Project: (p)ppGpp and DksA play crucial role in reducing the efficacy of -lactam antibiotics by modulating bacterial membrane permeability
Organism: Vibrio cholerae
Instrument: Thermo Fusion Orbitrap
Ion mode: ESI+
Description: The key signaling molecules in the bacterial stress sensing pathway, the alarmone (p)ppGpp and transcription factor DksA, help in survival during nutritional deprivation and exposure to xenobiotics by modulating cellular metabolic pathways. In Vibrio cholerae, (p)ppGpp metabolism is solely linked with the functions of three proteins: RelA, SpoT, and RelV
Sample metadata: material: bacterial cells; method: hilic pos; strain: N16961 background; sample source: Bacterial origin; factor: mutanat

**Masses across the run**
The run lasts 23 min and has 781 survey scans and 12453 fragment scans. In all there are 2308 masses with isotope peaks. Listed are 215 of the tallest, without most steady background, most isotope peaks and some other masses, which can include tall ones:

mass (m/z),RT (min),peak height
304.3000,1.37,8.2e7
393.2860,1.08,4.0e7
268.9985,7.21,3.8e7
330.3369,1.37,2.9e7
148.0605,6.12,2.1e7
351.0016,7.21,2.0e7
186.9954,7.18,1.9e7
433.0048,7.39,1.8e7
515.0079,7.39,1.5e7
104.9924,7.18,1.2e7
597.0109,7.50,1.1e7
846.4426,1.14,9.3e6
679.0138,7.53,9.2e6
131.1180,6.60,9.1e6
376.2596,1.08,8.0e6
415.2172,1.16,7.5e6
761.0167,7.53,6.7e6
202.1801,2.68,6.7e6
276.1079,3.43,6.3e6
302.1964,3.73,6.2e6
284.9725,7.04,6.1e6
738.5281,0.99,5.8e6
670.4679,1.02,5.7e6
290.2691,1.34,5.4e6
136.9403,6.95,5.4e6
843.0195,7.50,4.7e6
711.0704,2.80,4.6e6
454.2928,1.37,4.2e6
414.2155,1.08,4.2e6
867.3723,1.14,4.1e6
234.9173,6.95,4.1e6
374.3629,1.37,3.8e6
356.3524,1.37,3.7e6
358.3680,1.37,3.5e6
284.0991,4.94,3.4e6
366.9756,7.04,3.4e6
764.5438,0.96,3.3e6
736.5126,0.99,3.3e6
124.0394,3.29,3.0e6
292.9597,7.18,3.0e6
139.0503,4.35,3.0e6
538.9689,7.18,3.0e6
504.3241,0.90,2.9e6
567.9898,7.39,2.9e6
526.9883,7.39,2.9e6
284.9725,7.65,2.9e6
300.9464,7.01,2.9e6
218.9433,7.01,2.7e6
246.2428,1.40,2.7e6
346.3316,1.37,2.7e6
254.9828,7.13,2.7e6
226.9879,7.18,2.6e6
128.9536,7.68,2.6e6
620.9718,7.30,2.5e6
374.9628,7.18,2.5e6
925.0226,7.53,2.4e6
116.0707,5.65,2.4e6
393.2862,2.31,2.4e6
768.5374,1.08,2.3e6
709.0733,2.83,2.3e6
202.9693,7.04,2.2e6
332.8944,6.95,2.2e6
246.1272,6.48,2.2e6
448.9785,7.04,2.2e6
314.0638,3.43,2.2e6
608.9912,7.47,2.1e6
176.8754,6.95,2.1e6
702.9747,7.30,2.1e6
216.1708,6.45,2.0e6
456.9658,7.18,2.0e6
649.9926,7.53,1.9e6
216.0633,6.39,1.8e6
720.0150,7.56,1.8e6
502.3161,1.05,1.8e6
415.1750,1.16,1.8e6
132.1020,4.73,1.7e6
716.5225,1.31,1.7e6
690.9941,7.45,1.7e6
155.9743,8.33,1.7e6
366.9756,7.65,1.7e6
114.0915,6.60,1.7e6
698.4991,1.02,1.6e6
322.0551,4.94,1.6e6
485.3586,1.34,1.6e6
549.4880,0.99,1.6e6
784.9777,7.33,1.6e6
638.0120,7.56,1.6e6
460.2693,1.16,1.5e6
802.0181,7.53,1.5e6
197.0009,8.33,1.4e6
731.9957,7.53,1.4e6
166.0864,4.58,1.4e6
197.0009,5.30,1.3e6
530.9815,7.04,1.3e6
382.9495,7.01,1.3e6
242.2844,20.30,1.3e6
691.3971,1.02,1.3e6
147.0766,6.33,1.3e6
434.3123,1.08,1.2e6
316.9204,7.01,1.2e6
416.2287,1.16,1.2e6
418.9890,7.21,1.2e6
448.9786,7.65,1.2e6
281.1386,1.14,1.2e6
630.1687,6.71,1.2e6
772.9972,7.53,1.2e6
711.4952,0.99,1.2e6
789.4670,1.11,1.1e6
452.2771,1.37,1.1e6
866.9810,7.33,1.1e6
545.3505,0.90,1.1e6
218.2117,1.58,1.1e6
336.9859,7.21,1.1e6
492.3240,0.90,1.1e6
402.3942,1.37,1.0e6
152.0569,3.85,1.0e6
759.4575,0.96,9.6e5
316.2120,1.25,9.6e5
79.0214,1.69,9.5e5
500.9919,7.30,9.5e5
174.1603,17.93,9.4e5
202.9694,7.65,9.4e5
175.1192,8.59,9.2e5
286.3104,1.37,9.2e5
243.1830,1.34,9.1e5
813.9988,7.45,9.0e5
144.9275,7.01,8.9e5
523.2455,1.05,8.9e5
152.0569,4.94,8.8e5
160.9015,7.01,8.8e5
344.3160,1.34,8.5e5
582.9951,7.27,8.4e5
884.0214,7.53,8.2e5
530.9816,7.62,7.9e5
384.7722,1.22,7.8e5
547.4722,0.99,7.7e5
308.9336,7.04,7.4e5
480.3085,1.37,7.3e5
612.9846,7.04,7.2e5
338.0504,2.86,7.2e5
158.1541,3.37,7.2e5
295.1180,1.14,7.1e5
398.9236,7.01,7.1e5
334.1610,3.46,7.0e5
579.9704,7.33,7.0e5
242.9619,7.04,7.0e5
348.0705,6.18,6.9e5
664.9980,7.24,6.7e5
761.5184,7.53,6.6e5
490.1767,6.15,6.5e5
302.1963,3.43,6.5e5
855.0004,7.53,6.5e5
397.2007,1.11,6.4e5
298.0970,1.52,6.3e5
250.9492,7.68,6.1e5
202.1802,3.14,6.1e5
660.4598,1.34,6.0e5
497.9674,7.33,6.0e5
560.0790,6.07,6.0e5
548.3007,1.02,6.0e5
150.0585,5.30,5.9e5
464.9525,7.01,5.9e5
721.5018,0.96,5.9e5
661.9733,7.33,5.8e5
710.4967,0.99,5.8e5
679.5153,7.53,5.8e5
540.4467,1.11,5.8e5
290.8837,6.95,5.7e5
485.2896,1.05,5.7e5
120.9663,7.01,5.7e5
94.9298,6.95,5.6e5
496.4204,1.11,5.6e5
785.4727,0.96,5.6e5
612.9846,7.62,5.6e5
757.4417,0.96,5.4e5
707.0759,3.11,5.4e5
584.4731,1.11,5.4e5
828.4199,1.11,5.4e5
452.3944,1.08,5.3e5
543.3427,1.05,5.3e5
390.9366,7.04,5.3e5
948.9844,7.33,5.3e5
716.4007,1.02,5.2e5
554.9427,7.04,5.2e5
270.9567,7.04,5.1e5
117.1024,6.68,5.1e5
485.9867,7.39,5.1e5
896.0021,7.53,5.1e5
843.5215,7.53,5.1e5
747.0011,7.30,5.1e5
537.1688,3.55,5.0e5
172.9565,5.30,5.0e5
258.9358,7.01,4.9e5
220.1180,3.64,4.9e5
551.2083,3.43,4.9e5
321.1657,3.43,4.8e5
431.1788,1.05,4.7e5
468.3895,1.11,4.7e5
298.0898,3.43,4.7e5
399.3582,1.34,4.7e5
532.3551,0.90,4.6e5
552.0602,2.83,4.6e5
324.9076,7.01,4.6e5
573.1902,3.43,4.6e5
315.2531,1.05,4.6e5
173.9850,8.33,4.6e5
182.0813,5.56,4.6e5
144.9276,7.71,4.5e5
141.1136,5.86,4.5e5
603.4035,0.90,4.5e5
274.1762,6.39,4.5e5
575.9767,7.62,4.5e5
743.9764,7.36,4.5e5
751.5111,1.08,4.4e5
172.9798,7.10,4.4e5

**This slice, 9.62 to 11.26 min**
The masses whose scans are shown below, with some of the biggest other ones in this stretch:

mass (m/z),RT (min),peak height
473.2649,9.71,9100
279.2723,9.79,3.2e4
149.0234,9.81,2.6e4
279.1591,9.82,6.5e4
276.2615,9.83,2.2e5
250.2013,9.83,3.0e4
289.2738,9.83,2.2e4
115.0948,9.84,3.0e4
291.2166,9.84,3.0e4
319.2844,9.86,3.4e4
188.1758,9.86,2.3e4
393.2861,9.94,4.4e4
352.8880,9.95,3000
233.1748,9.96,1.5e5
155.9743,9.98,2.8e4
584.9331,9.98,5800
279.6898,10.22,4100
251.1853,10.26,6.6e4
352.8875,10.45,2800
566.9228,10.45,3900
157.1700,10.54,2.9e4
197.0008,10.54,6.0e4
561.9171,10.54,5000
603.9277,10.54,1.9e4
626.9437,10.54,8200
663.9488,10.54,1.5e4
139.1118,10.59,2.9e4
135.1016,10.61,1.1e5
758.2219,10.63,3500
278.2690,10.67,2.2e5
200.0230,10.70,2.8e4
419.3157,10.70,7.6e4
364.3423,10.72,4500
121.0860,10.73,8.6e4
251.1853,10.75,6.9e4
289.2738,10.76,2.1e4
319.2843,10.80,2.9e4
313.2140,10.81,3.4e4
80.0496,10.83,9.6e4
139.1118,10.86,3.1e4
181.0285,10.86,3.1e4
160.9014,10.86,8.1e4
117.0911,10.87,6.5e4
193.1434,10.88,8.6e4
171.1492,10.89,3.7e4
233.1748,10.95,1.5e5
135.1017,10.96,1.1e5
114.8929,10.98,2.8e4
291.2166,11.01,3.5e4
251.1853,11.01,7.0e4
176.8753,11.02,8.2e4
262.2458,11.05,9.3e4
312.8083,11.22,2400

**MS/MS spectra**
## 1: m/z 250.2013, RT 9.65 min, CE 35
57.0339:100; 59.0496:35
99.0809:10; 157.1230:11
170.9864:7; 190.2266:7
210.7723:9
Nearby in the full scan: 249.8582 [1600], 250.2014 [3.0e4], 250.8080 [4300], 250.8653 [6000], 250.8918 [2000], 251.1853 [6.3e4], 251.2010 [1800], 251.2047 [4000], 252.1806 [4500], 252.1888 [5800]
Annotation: Tentative composition C12H28NO4+.
Peak formulas, by exact mass:
  m/z 157.1230 C9H17O2+
  m/z 99.0809 C6H11O+
  m/z 59.0496 C3H7O+
  m/z 57.0339 C3H5O+
Ranked candidates for C12H24O4 [M+NH4]+:
  C=CCOCC(C)OCC(C)OCC(C)O, p=31%
  2-[2-(2-prop-2-enoxypropoxy)propoxy]propan-1-ol, C=CCOC(C)COC(C)COC(C)CO, p=5%
  not listed, p=64%

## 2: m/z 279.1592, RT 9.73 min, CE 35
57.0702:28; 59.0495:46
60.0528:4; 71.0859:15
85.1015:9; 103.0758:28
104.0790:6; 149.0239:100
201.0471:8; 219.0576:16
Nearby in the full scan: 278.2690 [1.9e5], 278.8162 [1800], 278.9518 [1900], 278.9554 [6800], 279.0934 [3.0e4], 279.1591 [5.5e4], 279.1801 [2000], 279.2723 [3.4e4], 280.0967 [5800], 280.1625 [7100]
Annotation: Likely formula C16H22O4 ([M+H]+, ion C16H23O4+). Class: Benzene and substituted derivatives. The spectrum may be mixed.
Peak formulas, by exact mass:
  m/z 149.0239 C8H5O3+
  m/z 103.0758 C5H11O2+
  m/z 85.1015 C6H13+
  m/z 71.0859 C5H11+
  m/z 59.0495 C3H7O+
  m/z 57.0702 C4H9+
Ranked candidates for C16H22O4 [M+H]+:
  Octyl hydrogen phthalate, CCCCCCCCOC(=O)c1ccccc1C(=O)O, p=18%
  Diisobutyl phthalate, CC(C)COC(=O)c1ccccc1C(=O)OCC(C)C, p=8%
  Dibutyl phthalate, CCCCOC(=O)c1ccccc1C(=O)OCCCC, p=6%
  not listed, p=68%

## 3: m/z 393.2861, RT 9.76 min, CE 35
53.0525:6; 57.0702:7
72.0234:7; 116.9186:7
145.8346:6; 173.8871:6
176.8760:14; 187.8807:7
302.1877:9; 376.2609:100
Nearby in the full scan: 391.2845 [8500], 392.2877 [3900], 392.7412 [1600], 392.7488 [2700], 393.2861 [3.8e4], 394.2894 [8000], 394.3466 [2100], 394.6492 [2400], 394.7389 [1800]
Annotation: Ion formula C21H37N4O3+; adduct and structure open. This scan alone may not settle the call.
Peak formulas, by exact mass:
  m/z 376.2609 C21H34N3O3+ (loss of NH3)
  m/z 57.0702 C4H9+

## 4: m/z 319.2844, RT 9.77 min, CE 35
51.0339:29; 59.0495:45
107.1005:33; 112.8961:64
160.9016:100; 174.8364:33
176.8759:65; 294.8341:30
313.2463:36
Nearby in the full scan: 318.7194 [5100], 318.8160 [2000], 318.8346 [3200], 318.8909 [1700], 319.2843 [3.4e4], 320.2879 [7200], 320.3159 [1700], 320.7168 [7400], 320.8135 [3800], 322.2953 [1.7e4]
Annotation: Tentative composition C18H39O4+. This ion alone may not settle the call. Much of the strong signal is not assigned to this ion.

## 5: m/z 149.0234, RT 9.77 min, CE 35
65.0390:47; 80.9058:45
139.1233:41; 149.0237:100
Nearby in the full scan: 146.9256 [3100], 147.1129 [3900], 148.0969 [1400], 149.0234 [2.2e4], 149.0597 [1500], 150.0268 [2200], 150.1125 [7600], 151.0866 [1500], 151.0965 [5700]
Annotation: Ion formula C8H5O3+; adduct and structure open. Possibly formed in the source.

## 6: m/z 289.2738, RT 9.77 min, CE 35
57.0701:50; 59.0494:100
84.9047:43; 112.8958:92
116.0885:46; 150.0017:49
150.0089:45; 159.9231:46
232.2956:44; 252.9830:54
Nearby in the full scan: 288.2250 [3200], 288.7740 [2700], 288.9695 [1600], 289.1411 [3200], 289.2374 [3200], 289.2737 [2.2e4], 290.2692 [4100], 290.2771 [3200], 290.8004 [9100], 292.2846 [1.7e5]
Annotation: Tentative composition C17H37O3+. This scan alone may not settle the call. Much of the strong signal is not assigned to this ion.

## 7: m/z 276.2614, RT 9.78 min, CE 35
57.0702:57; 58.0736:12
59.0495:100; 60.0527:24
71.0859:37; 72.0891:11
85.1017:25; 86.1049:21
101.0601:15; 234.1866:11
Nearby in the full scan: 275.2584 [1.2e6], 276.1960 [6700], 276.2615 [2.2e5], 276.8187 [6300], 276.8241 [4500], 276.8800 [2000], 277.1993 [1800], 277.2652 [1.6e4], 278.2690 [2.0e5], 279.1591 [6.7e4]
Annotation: Likely formula C16H34O3 ([M+H]+, ion C16H35O3+). What was isolated is the M+1 isotope of that ion.

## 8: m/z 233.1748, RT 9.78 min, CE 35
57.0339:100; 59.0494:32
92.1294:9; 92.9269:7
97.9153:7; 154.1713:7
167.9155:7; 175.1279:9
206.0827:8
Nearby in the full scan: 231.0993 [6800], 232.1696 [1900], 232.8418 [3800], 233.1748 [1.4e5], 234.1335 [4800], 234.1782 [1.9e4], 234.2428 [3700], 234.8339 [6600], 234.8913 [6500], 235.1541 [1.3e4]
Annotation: Tentative composition C12H25O4+.
Peak formulas, by exact mass:
  m/z 59.0494 C3H7O+
  m/z 57.0339 C3H5O+
Ranked candidates:
  Tetrapropylene glycol, CC(O)COC(C)COC(C)COC(C)CO as [M+H-H2O]+, p=5%
  CC=COC(C)COCC(C)OCC(C)O as [M+H]+ (in silico), p=3%
  3-[3-(3-prop-2-enoxypropoxy)propoxy]propan-1-ol, C=CCOCCCOCCCOCCCO as [M+H]+, p=3%
  not listed, p=89%

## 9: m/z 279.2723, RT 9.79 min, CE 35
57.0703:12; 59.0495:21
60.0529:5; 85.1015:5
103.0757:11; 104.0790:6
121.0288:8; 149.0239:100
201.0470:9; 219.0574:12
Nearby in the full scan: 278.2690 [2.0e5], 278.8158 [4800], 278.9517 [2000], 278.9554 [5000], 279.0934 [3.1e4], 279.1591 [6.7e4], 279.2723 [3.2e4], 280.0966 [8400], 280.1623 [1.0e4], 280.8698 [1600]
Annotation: Ion formula C15H36NO3+; adduct and structure open. What was isolated is the M+1 isotope of that ion. The spectrum may be mixed.

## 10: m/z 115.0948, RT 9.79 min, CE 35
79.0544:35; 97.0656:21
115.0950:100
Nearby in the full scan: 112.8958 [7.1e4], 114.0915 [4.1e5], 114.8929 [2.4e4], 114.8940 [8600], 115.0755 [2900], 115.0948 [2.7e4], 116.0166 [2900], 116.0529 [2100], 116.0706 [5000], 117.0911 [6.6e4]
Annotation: Ion formula C6H12NO+; adduct and structure open. What was isolated is the M+1 isotope of that ion. The spectrum may be mixed.

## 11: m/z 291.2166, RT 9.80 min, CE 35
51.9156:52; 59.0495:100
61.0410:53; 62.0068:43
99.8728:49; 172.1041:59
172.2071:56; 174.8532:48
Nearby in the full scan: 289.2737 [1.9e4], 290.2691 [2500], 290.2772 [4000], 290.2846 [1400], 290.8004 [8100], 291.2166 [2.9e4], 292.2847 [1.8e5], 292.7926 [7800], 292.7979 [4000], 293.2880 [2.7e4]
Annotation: Ion formula C15H31O5+; adduct and structure open. This scan alone may not settle the call. Much of the strong signal is not assigned to this ion.

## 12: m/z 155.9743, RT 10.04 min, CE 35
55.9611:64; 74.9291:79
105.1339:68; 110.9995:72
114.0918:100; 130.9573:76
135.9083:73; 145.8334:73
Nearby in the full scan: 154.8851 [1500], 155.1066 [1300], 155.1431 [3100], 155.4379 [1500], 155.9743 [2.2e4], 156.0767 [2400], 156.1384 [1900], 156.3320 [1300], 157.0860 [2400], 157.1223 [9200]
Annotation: Reads as inorganic or metal-containing ion.

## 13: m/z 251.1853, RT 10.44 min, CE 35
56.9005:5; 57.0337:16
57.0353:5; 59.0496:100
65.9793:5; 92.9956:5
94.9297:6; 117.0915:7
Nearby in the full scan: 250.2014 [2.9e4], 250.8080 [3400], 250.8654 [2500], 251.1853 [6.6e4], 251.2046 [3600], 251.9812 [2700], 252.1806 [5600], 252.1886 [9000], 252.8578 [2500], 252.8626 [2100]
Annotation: [M+H]+ of C12H26O5; a weak lead is Tetrapropylene glycol, CC(O)COC(C)COC(C)COC(C)CO or something close to it. Class: Organooxygen compounds.
Peak formulas, by exact mass:
  m/z 117.0915 C6H13O2+
  m/z 59.0496 C3H7O+
  m/z 57.0337 C3H5O+
Ranked candidates for C12H26O5 [M+H]+:
  Tetrapropylene glycol, CC(O)COC(C)COC(C)COC(C)CO, p=32%
  CC(O)COCC(C)OC(C)COCC(C)O, p=7%
  1-[2-[2-(2-hydroxypropoxy)propoxy]propoxy]propan-2-ol, CC(O)COCC(C)OCC(C)OCC(C)O, p=6%
  3-[3-[3-(3-hydroxypropoxy)propoxy]propoxy]propan-1-ol, OCCCOCCCOCCCOCCCO, p=4%
  not listed, p=51%

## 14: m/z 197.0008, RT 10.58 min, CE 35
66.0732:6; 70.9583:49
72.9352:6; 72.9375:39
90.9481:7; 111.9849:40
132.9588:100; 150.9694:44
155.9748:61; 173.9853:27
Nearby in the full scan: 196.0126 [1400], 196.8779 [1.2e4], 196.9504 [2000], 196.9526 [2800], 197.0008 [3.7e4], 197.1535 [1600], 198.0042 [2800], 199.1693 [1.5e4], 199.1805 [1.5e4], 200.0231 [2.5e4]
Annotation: Reads as inorganic or metal-containing ion.

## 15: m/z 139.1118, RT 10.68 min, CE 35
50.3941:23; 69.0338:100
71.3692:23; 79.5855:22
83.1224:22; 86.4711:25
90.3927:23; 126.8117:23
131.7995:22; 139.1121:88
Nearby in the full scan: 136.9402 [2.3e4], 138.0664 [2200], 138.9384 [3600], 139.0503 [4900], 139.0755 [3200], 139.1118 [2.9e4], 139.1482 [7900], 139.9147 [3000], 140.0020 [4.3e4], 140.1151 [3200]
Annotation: Ion formula C9H15O+; adduct and structure open. This scan alone may not settle the call. Much of the strong signal is not assigned to this ion.

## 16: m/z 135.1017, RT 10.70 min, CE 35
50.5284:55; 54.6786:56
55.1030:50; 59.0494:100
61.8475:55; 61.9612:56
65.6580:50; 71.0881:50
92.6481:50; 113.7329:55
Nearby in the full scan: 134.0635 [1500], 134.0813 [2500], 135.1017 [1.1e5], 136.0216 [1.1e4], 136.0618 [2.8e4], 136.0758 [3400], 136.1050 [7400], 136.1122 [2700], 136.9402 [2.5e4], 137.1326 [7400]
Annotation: Likely formula C6H14O3 ([M+H]+, ion C6H15O3+). Much of the strong signal is not assigned to this ion.

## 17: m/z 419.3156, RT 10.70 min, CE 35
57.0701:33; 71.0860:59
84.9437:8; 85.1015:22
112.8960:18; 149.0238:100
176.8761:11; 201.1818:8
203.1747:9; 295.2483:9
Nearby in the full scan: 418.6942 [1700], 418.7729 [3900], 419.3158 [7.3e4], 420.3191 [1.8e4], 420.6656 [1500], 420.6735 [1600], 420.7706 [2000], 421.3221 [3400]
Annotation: Likely formula C26H42O4 ([M+H]+, ion C26H43O4+). Class: Benzene and substituted derivatives. This scan alone may not settle the call.
Peak formulas, by exact mass:
  m/z 149.0238 C8H5O3+
  m/z 85.1015 C6H13+
  m/z 71.0860 C5H11+
  m/z 57.0701 C4H9+

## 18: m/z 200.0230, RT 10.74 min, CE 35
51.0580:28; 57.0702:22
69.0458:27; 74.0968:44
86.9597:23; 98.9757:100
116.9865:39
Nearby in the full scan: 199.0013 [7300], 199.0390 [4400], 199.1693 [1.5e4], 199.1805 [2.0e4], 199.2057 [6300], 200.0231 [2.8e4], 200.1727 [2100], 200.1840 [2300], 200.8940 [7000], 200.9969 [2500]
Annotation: Reads as inorganic or metal-containing ion. This scan alone may not settle the call.

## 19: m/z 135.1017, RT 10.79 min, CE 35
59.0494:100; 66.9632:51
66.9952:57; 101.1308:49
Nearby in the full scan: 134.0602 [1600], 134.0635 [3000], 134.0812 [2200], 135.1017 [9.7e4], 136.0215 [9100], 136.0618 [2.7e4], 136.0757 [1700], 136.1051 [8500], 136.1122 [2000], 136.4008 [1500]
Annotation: Likely formula C6H14O3 ([M+H]+, ion C6H15O3+). Much of the strong signal is not assigned to this ion.

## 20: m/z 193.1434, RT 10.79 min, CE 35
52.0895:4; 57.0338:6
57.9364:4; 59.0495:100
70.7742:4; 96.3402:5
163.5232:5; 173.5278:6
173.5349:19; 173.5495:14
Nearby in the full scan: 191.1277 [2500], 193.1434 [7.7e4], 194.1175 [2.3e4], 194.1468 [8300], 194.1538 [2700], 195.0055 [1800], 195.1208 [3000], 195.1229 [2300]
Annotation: Ion formula C9H21O4+; adduct and structure open.
Peak formulas, by exact mass:
  m/z 59.0495 C3H7O+
  m/z 57.0338 C3H5O+

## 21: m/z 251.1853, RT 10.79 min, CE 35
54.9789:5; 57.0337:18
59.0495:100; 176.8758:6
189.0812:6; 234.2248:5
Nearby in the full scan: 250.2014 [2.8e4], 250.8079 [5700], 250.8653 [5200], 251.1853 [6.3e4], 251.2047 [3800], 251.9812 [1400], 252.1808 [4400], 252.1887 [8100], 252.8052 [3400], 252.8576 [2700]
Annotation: [M+H]+ of C12H26O5; best candidate, uncertain: Tetrapropylene glycol, CC(O)COC(C)COC(C)COC(C)CO. Class: Organooxygen compounds.
Peak formulas, by exact mass:
  m/z 59.0495 C3H7O+
  m/z 57.0337 C3H5O+
Ranked candidates for C12H26O5 [M+H]+:
  Tetrapropylene glycol, CC(O)COC(C)COC(C)COC(C)CO, p=53%
  CC(O)COC(C)COCC(C)OCC(C)O, p=6%
  1-[2-[2-(2-hydroxypropoxy)propoxy]propoxy]propan-2-ol, CC(O)COCC(C)OCC(C)OCC(C)O, p=5%
  CC(O)COCC(C)OC(C)COCC(C)O, p=5%
  3-[3-[3-(3-hydroxypropoxy)propoxy]propoxy]propan-1-ol, OCCCOCCCOCCCOCCCO, p=5%
  not listed, p=26%

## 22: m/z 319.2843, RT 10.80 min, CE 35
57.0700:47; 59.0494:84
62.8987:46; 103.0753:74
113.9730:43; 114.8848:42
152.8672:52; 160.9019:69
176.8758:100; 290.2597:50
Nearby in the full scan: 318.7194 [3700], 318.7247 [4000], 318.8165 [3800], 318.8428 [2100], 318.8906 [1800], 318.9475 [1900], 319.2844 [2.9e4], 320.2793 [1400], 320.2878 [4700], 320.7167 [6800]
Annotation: Tentative composition C18H39O4+. This ion alone may not settle the call. Much of the strong signal is not assigned to this ion.

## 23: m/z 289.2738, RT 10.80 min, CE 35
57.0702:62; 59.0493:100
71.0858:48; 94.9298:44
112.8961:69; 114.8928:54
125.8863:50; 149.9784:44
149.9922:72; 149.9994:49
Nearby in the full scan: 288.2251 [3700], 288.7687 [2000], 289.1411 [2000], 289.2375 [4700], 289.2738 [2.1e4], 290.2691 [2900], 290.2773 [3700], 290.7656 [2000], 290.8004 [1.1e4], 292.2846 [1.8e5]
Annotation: Tentative composition C17H37O3+. This scan alone may not settle the call. Much of the strong signal is not assigned to this ion.

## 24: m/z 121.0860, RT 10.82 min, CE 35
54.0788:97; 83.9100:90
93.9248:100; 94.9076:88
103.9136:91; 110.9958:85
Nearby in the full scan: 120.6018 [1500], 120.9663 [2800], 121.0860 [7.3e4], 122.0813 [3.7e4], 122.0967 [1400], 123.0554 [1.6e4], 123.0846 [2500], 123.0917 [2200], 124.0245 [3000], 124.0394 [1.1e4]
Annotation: Likely formula C5H12O3 ([M+H]+, ion C5H13O3+). Much of the strong signal is not assigned to this ion.

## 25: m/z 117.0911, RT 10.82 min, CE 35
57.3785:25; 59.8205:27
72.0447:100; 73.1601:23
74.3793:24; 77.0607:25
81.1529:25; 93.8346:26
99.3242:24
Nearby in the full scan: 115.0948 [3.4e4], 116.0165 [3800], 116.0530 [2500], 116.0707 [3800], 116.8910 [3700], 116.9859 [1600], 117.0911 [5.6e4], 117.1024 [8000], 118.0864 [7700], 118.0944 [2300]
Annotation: Ion formula C6H13O2+; adduct and structure open. This scan alone may not settle the call. Much of the strong signal is not assigned to this ion.

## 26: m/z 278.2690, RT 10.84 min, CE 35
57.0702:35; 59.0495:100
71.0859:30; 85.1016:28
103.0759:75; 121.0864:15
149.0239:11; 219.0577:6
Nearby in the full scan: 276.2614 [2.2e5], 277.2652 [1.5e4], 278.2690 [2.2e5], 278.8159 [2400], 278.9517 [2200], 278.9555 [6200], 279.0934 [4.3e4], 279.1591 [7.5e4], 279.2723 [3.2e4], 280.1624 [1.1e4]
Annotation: [M+NH4]+ of C15H32O3; a weak lead is 1-[2-(2-methoxyethoxy)ethoxy]decane, CCCCCCCCCCOCCOCCOC or something close to it.
Peak formulas, by exact mass:
  m/z 121.0864 C5H13O3+
  m/z 103.0759 C5H11O2+
  m/z 85.1016 C6H13+
  m/z 71.0859 C5H11+
  m/z 59.0495 C3H7O+
  m/z 57.0702 C4H9+

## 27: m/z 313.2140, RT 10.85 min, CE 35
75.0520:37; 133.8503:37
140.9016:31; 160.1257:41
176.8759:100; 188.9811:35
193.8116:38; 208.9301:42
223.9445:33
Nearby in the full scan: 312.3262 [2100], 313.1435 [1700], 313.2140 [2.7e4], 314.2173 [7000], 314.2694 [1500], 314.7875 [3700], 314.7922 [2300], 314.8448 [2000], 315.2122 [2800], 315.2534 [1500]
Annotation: Ion formula C16H34KO3+; adduct and structure open. This ion alone may not settle the call. Much of the strong signal is not assigned to this ion.

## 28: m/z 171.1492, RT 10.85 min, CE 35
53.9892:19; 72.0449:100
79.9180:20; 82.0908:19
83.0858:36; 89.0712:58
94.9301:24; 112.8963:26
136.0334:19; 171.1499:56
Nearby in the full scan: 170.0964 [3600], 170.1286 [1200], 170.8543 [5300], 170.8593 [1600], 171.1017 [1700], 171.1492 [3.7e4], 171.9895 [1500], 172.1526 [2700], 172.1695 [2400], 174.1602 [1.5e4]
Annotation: [M+H]+ of C9H18N2O; best candidate, uncertain: 3-Cyclohexyl-1,1-dimethylurea, CN(C)C(=O)NC1CCCCC1.
Peak formulas, by exact mass:
  m/z 171.1499 C9H19N2O+ precursor
  m/z 89.0712 C3H9N2O+ (loss of C6H10)
  m/z 83.0858 C6H11+ (loss of C3H8N2O)
  m/z 72.0449 C3H6NO+ (loss of C6H13N)
Ranked candidates for C9H18N2O [M+H]+:
  3-Cyclohexyl-1,1-dimethylurea, CN(C)C(=O)NC1CCCCC1, p=59%
  N,N,4,4,6-pentamethyl-5,6-dihydro-1,3-oxazin-2-amine, CC1CC(C)(C)N=C(N(C)C)O1, p=5%
  not listed, p=36%

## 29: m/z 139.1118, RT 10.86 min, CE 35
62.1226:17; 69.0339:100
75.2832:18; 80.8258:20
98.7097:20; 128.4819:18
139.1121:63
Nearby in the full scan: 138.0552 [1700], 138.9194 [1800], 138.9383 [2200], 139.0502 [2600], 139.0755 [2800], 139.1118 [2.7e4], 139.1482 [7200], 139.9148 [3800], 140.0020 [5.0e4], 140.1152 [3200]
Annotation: Likely formula C9H14O ([M+H]+, ion C9H15O+). This scan alone may not settle the call.
Peak formulas, by exact mass:
  m/z 139.1121 C9H15O+ precursor
  m/z 69.0339 C4H5O+ (loss of C5H10)
Ranked candidates for C9H14O [M+H]+:
  Isophorone, CC1=CC(=O)CC(C)(C)C1, p=24%
  Nona-2,5-dien-4-one, CC=CC(=O)C=CCCC, p=4%
  6-methylocta-2,5-dien-4-one, CC=CC(=O)C=C(C)CC, p=4%
  not listed, p=68%

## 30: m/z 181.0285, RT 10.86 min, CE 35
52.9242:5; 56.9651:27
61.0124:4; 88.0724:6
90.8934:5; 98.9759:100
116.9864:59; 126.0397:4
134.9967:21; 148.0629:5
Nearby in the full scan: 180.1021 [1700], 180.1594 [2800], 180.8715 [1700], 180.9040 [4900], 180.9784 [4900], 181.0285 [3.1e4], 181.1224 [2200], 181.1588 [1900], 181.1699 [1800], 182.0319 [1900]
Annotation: Reads as inorganic or metal-containing ion.

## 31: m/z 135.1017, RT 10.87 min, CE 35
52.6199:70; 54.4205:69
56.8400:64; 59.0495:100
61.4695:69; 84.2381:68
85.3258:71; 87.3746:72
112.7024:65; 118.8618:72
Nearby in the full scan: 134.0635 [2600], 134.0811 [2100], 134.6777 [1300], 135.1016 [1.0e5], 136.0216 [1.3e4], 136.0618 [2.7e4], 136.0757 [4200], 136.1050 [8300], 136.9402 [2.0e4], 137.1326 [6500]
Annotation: Ion formula C6H15O3+; adduct and structure open. This scan alone may not settle the call. Much of the strong signal is not assigned to this ion.

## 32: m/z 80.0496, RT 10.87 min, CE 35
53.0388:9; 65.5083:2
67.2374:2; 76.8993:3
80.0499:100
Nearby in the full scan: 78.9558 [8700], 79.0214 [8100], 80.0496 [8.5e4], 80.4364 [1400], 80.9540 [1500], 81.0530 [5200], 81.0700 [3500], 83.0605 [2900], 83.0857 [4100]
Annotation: Ion formula C5H6N+; adduct and structure open. This scan alone may not settle the call.
Peak formulas, by exact mass:
  m/z 80.0499 C5H6N+ precursor
  m/z 53.0388 C4H5+ (loss of HCN)

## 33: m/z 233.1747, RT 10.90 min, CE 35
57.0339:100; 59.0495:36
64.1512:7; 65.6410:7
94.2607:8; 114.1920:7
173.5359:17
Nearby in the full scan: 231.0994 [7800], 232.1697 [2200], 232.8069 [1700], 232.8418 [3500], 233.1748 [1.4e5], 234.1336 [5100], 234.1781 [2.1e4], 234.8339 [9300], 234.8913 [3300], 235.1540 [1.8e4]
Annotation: Ion formula C12H25O4+; adduct and structure open.
Peak formulas, by exact mass:
  m/z 59.0495 C3H7O+
  m/z 57.0339 C3H5O+

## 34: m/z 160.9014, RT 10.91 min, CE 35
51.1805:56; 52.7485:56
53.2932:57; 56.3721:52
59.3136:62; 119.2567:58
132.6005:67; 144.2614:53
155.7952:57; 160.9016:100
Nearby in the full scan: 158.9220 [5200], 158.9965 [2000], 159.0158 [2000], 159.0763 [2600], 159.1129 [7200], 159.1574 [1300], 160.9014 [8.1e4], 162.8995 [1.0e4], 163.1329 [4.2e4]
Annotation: Reads as inorganic or metal-containing ion. This scan alone may not settle the call.

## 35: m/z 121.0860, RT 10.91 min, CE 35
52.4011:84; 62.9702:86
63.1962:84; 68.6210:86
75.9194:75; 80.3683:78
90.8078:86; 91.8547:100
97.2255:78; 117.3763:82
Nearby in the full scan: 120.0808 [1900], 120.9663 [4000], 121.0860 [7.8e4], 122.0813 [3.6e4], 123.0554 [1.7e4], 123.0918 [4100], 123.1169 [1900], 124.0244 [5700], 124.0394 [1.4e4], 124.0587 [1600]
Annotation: Tentative composition C5H13O3+. Much of the strong signal is not assigned to this ion.

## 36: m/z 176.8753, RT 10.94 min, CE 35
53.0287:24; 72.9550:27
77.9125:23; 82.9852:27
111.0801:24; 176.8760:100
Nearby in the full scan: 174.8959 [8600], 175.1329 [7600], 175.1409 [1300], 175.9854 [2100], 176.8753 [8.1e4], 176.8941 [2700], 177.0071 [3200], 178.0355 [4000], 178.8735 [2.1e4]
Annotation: Reads as inorganic or metal-containing ion.

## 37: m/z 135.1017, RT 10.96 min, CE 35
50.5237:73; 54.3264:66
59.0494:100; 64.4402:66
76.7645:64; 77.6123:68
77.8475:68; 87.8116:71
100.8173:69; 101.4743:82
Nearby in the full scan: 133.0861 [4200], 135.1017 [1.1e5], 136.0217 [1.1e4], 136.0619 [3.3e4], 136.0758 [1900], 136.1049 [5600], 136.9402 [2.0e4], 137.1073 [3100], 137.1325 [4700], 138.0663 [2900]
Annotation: Ion formula C6H15O3+; adduct and structure open. This scan alone may not settle the call. Much of the strong signal is not assigned to this ion.

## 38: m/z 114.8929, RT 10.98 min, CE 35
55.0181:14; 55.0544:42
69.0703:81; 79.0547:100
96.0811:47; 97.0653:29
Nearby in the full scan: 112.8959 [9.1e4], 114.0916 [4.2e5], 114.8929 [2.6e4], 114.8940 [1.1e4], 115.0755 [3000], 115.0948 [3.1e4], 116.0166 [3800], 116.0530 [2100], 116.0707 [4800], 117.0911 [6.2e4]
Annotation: No formula scored well. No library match. The spectrum may be mixed.

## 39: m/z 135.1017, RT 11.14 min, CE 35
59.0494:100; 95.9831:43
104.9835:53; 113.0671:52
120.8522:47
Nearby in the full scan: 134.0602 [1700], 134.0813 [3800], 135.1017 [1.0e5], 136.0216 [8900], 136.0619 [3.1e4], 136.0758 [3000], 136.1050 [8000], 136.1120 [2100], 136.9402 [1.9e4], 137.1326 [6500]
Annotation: Likely formula C6H14O3 ([M+H]+, ion C6H15O3+). Much of the strong signal is not assigned to this ion.

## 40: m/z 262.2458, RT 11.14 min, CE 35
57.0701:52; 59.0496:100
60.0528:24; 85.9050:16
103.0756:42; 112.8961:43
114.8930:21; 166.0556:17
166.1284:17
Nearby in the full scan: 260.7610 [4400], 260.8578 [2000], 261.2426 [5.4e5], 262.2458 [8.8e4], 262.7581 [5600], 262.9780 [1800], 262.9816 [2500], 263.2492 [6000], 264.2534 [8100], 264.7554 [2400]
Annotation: Likely formula C15H32O3 ([M+H]+, ion C15H33O3+). Class: Organooxygen compounds. What was isolated is the M+1 isotope of that ion.

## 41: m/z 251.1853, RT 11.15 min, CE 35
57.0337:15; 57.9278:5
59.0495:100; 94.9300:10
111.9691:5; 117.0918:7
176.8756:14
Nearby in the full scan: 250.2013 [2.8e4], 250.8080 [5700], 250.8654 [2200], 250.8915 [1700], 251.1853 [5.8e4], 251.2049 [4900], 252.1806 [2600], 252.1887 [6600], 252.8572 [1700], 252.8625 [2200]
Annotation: [M+H]+ of C12H26O5; best candidate, uncertain: Tetrapropylene glycol, CC(O)COC(C)COC(C)COC(C)CO. Class: Organooxygen compounds.
Peak formulas, by exact mass:
  m/z 117.0918 C6H13O2+
  m/z 59.0495 C3H7O+
  m/z 57.0337 C3H5O+
Ranked candidates for C12H26O5 [M+H]+:
  Tetrapropylene glycol, CC(O)COC(C)COC(C)COC(C)CO, p=53%
  CC(O)COC(C)COCC(C)OCC(C)O, p=6%
  1-[2-[2-(2-hydroxypropoxy)propoxy]propoxy]propan-2-ol, CC(O)COCC(C)OCC(C)OCC(C)O, p=5%
  CC(O)COCC(C)OC(C)COCC(C)O, p=5%
  3-[3-[3-(3-hydroxypropoxy)propoxy]propoxy]propan-1-ol, OCCCOCCCOCCCOCCCO, p=5%
  not listed, p=26%

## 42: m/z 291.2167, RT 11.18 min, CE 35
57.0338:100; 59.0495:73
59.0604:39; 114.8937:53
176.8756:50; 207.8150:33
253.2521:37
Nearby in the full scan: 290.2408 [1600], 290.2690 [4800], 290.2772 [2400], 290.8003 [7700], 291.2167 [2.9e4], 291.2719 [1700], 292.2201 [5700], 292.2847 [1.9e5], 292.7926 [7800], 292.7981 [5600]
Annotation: Tentative composition C15H31O5+. Much of the strong signal is not assigned to this ion.

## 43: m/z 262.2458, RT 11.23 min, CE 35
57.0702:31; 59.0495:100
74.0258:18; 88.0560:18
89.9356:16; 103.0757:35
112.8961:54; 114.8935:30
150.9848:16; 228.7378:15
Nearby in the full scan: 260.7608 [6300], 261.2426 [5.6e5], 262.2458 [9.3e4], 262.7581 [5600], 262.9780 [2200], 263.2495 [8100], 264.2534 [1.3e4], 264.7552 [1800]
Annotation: Ion formula C15H33O3+; adduct and structure open. What was isolated is the M+1 isotope of that ion.

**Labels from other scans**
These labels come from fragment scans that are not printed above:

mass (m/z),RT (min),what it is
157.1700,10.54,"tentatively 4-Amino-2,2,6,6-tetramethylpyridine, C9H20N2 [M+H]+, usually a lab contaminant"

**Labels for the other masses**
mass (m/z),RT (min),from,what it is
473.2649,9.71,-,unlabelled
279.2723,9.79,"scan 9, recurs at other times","perhaps an isotope peak of C15H36NO3+ (perhaps background, or a peak's tail)"
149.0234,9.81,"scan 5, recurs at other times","probably C8H5O3+ (perhaps background, or a peak's tail)"
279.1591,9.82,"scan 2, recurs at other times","probably C16H22O4 [M+H]+ (the spectrum may be mixed) (perhaps background, or a peak's tail)"
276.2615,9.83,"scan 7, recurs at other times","perhaps an isotope peak of C16H35O3+ (perhaps background, or a peak's tail)"
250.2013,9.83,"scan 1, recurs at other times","tentatively C12H28NO4+ (perhaps background, or a peak's tail)"
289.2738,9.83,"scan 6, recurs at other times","tentatively C17H37O3+ (the spectrum may be mixed) (perhaps background, or a peak's tail)"
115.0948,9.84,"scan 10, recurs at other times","perhaps an isotope peak of C6H12NO+ (perhaps background, or a peak's tail)"
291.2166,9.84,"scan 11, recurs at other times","probably C15H31O5+ (the spectrum may be mixed) (perhaps background, or a peak's tail)"
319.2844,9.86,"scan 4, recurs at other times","tentatively C18H39O4+ (the spectrum may be mixed) (perhaps background, or a peak's tail)"
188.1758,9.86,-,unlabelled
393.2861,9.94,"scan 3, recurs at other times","probably C21H37N4O3+ (perhaps background, or a peak's tail)"
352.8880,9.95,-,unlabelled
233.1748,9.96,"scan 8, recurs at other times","tentatively C12H25O4+ (perhaps background, or a peak's tail)"
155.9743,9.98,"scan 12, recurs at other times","probably an inorganic or metal-containing ion (perhaps background, or a peak's tail)"
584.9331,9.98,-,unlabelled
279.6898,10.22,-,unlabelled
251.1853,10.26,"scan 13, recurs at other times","tentatively Tetrapropylene glycol or an isomer, C12H26O5 [M+H]+, usually a lab contaminant (perhaps background, or a peak's tail)"
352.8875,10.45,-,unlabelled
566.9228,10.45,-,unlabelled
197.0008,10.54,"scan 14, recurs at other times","probably an inorganic or metal-containing ion (perhaps background, or a peak's tail)"
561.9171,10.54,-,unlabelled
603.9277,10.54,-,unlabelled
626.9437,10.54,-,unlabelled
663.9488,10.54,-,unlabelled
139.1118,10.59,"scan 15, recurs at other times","probably C9H15O+ (the spectrum may be mixed) (perhaps background, or a peak's tail)"
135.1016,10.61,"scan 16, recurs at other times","probably C6H14O3 [M+H]+ (the spectrum may be mixed) (perhaps background, or a peak's tail)"
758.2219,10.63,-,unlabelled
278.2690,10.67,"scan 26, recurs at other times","tentatively 1-[2-(2-methoxyethoxy)ethoxy]decane or an isomer, C15H32O3 [M+NH4]+, usually a lab contaminant (perhaps background, or a peak's tail)"
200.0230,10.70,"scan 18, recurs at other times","probably an inorganic or metal-containing ion (perhaps background, or a peak's tail)"
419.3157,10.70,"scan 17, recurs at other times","probably C26H42O4 [M+H]+ (perhaps background, or a peak's tail)"
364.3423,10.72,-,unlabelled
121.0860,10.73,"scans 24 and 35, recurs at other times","probably C5H12O3 [M+H]+ (the spectrum may be mixed) (perhaps background, or a peak's tail)"
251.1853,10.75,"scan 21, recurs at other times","tentatively Tetrapropylene glycol, C12H26O5 [M+H]+, usually a lab contaminant (perhaps background, or a peak's tail)"
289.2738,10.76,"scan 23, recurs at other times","tentatively C17H37O3+ (the spectrum may be mixed) (perhaps background, or a peak's tail)"
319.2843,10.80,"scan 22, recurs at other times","tentatively C18H39O4+ (the spectrum may be mixed) (perhaps background, or a peak's tail)"
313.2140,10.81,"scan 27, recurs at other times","probably C16H34KO3+ (the spectrum may be mixed) (perhaps background, or a peak's tail)"
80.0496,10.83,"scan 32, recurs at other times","probably C5H6N+ (perhaps background, or a peak's tail)"
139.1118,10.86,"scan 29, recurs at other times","probably C9H14O [M+H]+ (perhaps background, or a peak's tail)"
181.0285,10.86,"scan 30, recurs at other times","probably an inorganic or metal-containing ion (perhaps background, or a peak's tail)"
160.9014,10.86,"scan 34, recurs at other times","probably an inorganic or metal-containing ion (perhaps background, or a peak's tail)"
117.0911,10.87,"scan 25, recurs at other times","probably C6H13O2+ (the spectrum may be mixed) (perhaps background, or a peak's tail)"
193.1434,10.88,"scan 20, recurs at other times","C9H21O4+ (perhaps background, or a peak's tail)"
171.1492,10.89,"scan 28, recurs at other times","tentatively 3-Cyclohexyl-1,1-dimethylurea, C9H18N2O [M+H]+ (perhaps background, or a peak's tail)"
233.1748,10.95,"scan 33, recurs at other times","C12H25O4+ (perhaps background, or a peak's tail)"
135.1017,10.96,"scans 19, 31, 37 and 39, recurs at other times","probably C6H14O3 [M+H]+ (the spectrum may be mixed) (perhaps background, or a peak's tail)"
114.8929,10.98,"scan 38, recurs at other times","unlabelled (perhaps background, or a peak's tail)"
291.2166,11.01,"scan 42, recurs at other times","tentatively C15H31O5+ (the spectrum may be mixed) (perhaps background, or a peak's tail)"
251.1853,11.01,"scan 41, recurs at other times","tentatively Tetrapropylene glycol, C12H26O5 [M+H]+, usually a lab contaminant (perhaps background, or a peak's tail)"
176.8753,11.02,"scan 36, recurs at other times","probably an inorganic or metal-containing ion (perhaps background, or a peak's tail)"
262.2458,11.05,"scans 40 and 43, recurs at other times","perhaps an isotope peak of C15H33O3+ (perhaps background, or a peak's tail)"
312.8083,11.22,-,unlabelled